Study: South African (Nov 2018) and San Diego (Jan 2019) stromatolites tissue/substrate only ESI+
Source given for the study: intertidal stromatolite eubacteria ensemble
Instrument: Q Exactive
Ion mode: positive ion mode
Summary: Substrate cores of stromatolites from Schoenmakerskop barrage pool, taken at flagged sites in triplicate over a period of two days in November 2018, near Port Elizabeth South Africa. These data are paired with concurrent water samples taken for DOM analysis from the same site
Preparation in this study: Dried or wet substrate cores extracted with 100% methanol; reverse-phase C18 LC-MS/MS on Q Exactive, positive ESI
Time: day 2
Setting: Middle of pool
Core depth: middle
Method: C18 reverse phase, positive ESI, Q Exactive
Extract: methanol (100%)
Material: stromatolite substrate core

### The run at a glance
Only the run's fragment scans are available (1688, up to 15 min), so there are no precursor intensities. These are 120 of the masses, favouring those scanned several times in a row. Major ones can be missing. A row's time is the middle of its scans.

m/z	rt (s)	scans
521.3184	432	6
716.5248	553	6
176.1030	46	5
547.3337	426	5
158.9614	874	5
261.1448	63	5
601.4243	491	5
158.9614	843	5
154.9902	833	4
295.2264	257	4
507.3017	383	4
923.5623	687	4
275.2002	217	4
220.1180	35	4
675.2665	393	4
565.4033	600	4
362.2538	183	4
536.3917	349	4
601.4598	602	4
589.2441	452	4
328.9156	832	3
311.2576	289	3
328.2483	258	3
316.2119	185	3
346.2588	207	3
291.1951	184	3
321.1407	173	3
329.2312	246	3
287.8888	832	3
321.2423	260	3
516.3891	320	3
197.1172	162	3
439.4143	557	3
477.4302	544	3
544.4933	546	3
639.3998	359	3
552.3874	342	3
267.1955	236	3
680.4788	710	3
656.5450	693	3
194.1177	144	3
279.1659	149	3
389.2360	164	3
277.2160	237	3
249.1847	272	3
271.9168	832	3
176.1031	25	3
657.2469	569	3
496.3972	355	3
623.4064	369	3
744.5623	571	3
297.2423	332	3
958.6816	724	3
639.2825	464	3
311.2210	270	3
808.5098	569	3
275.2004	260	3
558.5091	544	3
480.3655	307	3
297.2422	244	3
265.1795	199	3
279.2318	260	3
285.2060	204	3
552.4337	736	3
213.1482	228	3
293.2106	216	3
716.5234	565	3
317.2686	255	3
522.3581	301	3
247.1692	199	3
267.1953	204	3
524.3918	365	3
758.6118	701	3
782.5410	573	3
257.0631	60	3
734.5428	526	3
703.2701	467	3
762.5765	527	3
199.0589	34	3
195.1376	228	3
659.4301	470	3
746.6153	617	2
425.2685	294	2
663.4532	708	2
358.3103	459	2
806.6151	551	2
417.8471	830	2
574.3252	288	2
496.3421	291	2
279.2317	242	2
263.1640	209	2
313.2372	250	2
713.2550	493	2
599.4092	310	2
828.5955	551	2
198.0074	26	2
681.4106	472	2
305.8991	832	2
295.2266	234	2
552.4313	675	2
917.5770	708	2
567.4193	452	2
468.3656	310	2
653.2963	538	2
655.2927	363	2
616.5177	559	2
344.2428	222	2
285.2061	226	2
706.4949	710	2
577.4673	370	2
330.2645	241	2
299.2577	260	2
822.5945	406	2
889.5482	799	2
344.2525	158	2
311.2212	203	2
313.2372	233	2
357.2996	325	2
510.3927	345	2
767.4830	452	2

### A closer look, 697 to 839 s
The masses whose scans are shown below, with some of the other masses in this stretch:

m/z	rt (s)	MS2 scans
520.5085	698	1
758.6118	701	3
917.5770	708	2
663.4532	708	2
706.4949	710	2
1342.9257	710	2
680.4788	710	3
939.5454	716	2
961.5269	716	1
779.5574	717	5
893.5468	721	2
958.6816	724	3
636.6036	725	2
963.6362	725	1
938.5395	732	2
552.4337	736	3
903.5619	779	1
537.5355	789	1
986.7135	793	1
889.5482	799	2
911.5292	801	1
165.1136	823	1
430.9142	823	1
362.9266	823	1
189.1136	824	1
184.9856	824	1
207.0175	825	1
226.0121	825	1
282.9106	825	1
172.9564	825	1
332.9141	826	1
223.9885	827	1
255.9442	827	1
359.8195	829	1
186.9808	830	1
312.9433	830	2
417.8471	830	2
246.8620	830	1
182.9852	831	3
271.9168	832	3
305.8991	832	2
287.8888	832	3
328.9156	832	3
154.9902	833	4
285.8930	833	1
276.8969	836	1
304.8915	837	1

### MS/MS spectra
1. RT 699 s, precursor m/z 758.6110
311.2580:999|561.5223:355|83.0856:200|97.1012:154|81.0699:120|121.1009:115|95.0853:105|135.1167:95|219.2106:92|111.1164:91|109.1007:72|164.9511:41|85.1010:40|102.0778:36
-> By mass alone: 135.1167 C10H15+, 111.1164 C8H15+, 109.1007 C8H13+, 97.1012 C7H13+, 95.0853 C7H11+, 83.0856 C6H11+, 81.0699 C6H9+. Candidate ion formulas, none certain: C43H84NO9+ 0.50.

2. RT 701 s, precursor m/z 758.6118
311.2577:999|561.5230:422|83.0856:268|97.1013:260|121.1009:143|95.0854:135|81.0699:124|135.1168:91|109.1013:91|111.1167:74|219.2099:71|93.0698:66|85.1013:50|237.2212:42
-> Candidate ion formulas, none certain: C43H84NO9+ 0.59. Top candidate: [M+H]+ of C43H83NO9. Under C43H84NO9+: assigned product ions: 561.5230 C37H69O3+, 311.2577 C19H35O3+, 237.2212 C16H29O+, 219.2099 C16H27+, 135.1168 C10H15+, 111.1167 C8H15+, 109.1013 C8H13+, 97.1013 C7H13+, 95.0854 C7H11+, 93.0698 C7H9+, 85.1013 C6H13+, 83.0856 C6H11+, 81.0699 C6H9+.

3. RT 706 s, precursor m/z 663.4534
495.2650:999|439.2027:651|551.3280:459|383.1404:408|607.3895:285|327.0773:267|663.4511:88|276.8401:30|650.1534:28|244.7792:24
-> Likely Tris(2,4-di-tert-butylphenyl)phosphate, CC(C)(C)c1ccc(OP(=O)(Oc2ccc(C(C)(C)C)cc2C(C)(C)C)Oc2ccc(C(C)(C)C)cc2C(C)(C)C)c(C(C)(C)C)c1 (C42H63O4P, [M+H]+). Estimated probability 0.77. Likely class: Organic phosphoric acids and derivatives.
Annotated peaks:
- 663.4511 = precursor
- 607.3895 = C38H56O4P+ (C4H8 lost)
- 551.3280 = C34H48O4P+
- 495.2650 = C30H40O4P+
- 439.2027 = C26H32O4P+
- 383.1404 = C22H24O4P+
- 327.0773 = C18H16O4P+
Chance of each structure for C42H63O4P [M+H]+:
- Tris(2,4-di-tert-butylphenyl)phosphate, CC(C)(C)c1ccc(OP(=O)(Oc2ccc(C(C)(C)C)cc2C(C)(C)C)Oc2ccc(C(C)(C)C)cc2C(C)(C)C)c(C(C)(C)C)c1 0.77
- tris(3,5-ditert-butylphenyl) phosphate, CC(C)(C)c1cc(OP(=O)(Oc2cc(C(C)(C)C)cc(C(C)(C)C)c2)Oc2cc(C(C)(C)C)cc(C(C)(C)C)c2)cc(C(C)(C)C)c1 0.04
- something else 0.19

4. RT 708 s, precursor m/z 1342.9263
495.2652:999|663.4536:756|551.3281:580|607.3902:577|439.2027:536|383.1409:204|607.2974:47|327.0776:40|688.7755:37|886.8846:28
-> Appears at about the same time as scan 3, and together they fit one molecule, C42H63O4P, as [M+H]+ there and [2M+NH4]+ here. That would make the ion C84H130NO8P2+.

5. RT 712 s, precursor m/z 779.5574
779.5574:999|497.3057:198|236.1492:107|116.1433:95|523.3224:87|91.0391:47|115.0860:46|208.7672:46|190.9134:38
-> Tentative composition C43H81NaO8P+. A better scan would help confirm this.

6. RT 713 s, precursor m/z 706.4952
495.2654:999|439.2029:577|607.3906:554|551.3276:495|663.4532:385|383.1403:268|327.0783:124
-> Candidate ion formulas, none certain: C44H69NO4P+ 0.11.

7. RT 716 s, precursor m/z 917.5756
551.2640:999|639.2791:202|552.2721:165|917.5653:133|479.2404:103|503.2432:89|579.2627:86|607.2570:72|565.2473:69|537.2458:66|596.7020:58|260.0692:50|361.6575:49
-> Tentative composition C56H77N4O7+. Estimated probability 0.68.
Annotated peaks:
- 639.2791 = C36H39N4O7+
- 607.2570 = C35H35N4O6+
- 551.2640 = C33H35N4O4+
Chance of each structure for C56H76N4O7 [M+H]+:
- C=Cc1c(C)c2cc3nc(c4c5nc(cc6[nH]c(cc1[nH]2)c(C)c6CC)C(C)=C5C(=O)OC4(OC)C(=O)OC)C(CCC(=O)OCC=C(C)CCCC(C)CCCC(C)CCCC(C)C)C3C 0.17
- C=Cc1c2[nH]c(c1C)C=C1N=C(C(=C(O)C(=O)OC)C3=NC(=CC4=NC(=C2)C(C)=C4CC)C(C)=C3C(=O)OC)C(CCC(=O)OCC=C(C)CCCC(C)CCCC(C)CCCC(C)C)C1C 0.06
- something else 0.77

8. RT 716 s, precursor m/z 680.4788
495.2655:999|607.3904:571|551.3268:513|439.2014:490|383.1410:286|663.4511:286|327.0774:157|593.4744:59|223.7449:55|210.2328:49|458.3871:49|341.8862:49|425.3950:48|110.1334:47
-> Comes out with scan 3, and together they fit one molecule, C42H63O4P, as [M+H]+ there and [M+NH4]+ here. Likely Tris(2,4-di-tert-butylphenyl)phosphate, CC(C)(C)c1ccc(OP(=O)(Oc2ccc(C(C)(C)C)cc2C(C)(C)C)Oc2ccc(C(C)(C)C)cc2C(C)(C)C)c(C(C)(C)C)c1 (C42H63O4P, [M+NH4]+). Estimated probability 0.83.
Annotated peaks:
- 663.4511 = C42H64O4P+ (NH3 lost)
- 607.3904 = C38H56O4P+ (C4H11N lost)
- 551.3268 = C34H48O4P+
- 495.2655 = C30H40O4P+
- 439.2014 = C26H32O4P+
- 383.1410 = C22H24O4P+
- 327.0774 = C18H16O4P+
Chance of each structure for C42H63O4P [M+NH4]+:
- Tris(2,4-di-tert-butylphenyl)phosphate, CC(C)(C)c1ccc(OP(=O)(Oc2ccc(C(C)(C)C)cc2C(C)(C)C)Oc2ccc(C(C)(C)C)cc2C(C)(C)C)c(C(C)(C)C)c1 0.83
- something else 0.17

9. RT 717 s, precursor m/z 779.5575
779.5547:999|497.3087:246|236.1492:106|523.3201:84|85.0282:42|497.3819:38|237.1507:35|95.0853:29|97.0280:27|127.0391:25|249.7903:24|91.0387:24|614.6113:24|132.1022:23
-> Tentative composition C43H81NaO8P+. A better scan would help confirm this.

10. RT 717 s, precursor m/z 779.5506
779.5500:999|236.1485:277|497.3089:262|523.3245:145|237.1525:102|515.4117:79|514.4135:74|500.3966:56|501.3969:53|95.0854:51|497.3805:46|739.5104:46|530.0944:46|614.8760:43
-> By mass alone: 95.0854 C7H11+.

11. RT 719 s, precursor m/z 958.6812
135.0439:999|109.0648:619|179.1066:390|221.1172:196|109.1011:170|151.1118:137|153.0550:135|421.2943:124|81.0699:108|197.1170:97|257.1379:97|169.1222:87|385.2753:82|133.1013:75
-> By mass alone: 169.1222 C10H17O2+, 153.0550 C8H9O3+, 151.1118 C10H15O+, 133.1013 C10H13+, 109.1011 C8H13+, 109.0648 C7H9O+, 81.0699 C6H9+.

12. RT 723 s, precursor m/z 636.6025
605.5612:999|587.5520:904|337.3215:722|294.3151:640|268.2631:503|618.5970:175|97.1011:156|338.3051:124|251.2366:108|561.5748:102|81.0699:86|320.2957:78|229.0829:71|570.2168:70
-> Mass differences fit CH5N to 605.5612. Candidate ion formulas, none certain: C39H78N3O3+ 0.69. Top candidate: [M+H]+ of C39H77N3O3. Under C39H78N3O3+: peaks explained: 605.5612 C38H73N2O3+, 587.5520 C38H71N2O2+, 338.3051 C21H40NO2+, 337.3215 C21H41N2O+, 320.2957 C21H38NO+, 294.3151 C20H40N+, 268.2631 C17H34NO+, 251.2366 C17H31O+, 97.1011 C7H13+, 81.0699 C6H9+.

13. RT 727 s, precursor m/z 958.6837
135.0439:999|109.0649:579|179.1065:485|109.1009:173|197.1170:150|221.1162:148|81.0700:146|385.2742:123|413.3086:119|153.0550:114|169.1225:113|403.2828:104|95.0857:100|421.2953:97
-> By mass alone: 169.1225 C10H17O2+, 153.0550 C8H9O3+, 109.1009 C8H13+, 109.0649 C7H9O+, 95.0857 C7H11+, 81.0700 C6H9+.

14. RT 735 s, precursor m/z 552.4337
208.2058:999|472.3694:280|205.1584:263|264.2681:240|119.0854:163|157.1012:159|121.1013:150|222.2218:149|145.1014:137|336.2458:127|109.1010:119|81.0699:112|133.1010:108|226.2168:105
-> By mass alone: 157.1012 C12H13+, 145.1014 C11H13+, 133.1010 C10H13+, 119.0854 C9H11+, 109.1010 C8H13+, 81.0699 C6H9+.

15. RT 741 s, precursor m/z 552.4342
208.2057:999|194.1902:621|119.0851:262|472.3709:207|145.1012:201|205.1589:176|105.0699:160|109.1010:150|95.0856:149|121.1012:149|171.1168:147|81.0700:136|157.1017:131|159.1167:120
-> By mass alone: 171.1168 C13H15+, 159.1167 C12H15+, 157.1017 C12H13+, 145.1012 C11H13+, 119.0851 C9H11+, 109.1010 C8H13+, 105.0699 C8H9+, 95.0856 C7H11+, 81.0700 C6H9+.

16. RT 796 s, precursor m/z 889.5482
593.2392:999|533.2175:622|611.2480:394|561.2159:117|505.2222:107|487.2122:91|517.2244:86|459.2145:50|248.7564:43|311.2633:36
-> Ion C54H73N4O7+, likely [M+H]+ of C54H72N4O7; structure open. Estimated probability 0.85. Likely class: Tetrapyrroles and derivatives.
Annotated peaks:
- 611.2480 = C34H35N4O7+
- 593.2392 = C34H33N4O6+
- 561.2159 = C35H31NO6+•
- 533.2175 = C32H29N4O4+
- 517.2244 = C32H29N4O3+

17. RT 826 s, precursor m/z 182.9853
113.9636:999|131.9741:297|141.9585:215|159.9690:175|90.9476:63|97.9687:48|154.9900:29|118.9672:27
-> Reads as inorganic or metal-containing ion. Estimated probability 0.80.

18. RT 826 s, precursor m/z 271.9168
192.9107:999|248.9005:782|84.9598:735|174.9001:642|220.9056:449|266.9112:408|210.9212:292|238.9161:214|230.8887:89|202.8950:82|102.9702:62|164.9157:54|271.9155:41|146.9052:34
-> Reads as inorganic or metal-containing ion. Estimated probability 0.80.

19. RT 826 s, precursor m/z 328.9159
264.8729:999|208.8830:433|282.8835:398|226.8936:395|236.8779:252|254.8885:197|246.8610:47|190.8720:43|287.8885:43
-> Reads as inorganic or metal-containing ion. Estimated probability 0.80.

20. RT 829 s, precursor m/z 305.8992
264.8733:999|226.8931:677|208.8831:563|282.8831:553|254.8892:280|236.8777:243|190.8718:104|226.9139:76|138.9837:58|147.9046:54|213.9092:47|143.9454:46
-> Reads as inorganic or metal-containing ion. Estimated probability 0.80.

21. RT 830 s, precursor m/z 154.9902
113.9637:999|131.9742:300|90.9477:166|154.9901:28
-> Reads as inorganic or metal-containing ion. Estimated probability 0.80.

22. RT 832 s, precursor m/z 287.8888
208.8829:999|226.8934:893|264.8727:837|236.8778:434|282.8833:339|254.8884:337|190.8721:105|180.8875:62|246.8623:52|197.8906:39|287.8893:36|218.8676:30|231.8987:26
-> Reads as inorganic or metal-containing ion. Estimated probability 0.80.

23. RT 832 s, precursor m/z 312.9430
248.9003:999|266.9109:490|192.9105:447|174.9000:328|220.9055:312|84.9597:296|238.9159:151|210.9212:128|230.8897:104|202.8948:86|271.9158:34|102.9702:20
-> Reads as inorganic or metal-containing ion. Estimated probability 0.80.

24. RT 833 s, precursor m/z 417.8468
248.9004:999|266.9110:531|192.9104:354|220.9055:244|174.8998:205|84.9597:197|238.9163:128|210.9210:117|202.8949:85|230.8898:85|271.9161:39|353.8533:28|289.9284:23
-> Reads as inorganic or metal-containing ion. Estimated probability 0.80.

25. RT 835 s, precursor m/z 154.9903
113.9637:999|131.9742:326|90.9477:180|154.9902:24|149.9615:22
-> Reads as inorganic or metal-containing ion. Estimated probability 0.80.

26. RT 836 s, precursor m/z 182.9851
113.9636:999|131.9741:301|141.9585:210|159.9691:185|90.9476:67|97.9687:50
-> Reads as inorganic or metal-containing ion. Estimated probability 0.80.

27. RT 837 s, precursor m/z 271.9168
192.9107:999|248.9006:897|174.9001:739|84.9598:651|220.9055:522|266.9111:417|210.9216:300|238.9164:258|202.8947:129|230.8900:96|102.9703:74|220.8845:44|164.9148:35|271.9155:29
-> Reads as inorganic or metal-containing ion. Estimated probability 0.80.

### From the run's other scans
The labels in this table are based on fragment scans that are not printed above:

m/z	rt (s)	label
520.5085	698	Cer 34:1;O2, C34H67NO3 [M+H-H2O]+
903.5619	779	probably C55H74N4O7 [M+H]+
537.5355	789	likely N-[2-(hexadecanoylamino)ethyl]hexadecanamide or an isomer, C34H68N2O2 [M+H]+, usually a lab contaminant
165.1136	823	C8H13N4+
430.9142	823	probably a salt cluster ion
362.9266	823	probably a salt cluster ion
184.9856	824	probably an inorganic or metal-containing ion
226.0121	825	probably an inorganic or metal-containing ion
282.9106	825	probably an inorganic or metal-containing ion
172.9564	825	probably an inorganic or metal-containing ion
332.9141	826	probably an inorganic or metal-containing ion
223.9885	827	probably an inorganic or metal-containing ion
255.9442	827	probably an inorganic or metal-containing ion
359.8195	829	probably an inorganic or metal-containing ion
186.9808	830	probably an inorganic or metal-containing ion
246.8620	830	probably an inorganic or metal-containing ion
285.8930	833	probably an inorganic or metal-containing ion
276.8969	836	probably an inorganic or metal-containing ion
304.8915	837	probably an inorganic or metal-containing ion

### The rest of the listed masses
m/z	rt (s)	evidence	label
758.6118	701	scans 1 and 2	not assigned
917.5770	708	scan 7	tentatively C56H77N4O7+
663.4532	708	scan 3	likely Tris(2,4-di-tert-butylphenyl)phosphate, C42H63O4P [M+H]+, usually a lab contaminant
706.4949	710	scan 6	not assigned
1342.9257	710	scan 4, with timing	probably [2M+NH4]+ of the molecule that gives 663.4532 (likely Tris(2,4-di-tert-butylphenyl)phosphate), usually a lab contaminant
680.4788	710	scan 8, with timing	probably [M+NH4]+ of the molecule that gives 663.4532 (likely Tris(2,4-di-tert-butylphenyl)phosphate), usually a lab contaminant
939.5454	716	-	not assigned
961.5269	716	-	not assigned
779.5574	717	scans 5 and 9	tentatively C43H81NaO8P+
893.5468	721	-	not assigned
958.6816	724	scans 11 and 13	not assigned
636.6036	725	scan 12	not assigned
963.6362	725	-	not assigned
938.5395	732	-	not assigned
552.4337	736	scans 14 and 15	not assigned
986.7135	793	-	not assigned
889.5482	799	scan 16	probably C54H72N4O7 [M+H]+
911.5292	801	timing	probably [M+Na]+ of the molecule that gives 889.5482 (C54H72N4O7)
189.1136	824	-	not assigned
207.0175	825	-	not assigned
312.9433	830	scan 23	probably an inorganic or metal-containing ion
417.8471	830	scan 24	probably an inorganic or metal-containing ion
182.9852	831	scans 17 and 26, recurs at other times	probably an inorganic or metal-containing ion (perhaps background, or a peak's tail)
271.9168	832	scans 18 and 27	probably an inorganic or metal-containing ion
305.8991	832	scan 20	probably an inorganic or metal-containing ion
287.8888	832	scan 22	probably an inorganic or metal-containing ion
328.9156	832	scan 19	probably an inorganic or metal-containing ion
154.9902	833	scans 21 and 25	probably an inorganic or metal-containing ion

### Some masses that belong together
- At 708 s, 3 masses probably come from one molecule, likely Tris(2,4-di-tert-butylphenyl)phosphate (C42H63O4P), usually a lab contaminant: 663.4532 [M+H]+, 680.4788 [M+NH4]+ and 1342.9257 [2M+NH4]+.
- At 799 s, 2 masses probably come from one molecule, C54H72N4O7: 889.5482 [M+H]+ and 911.5292 [M+Na]+.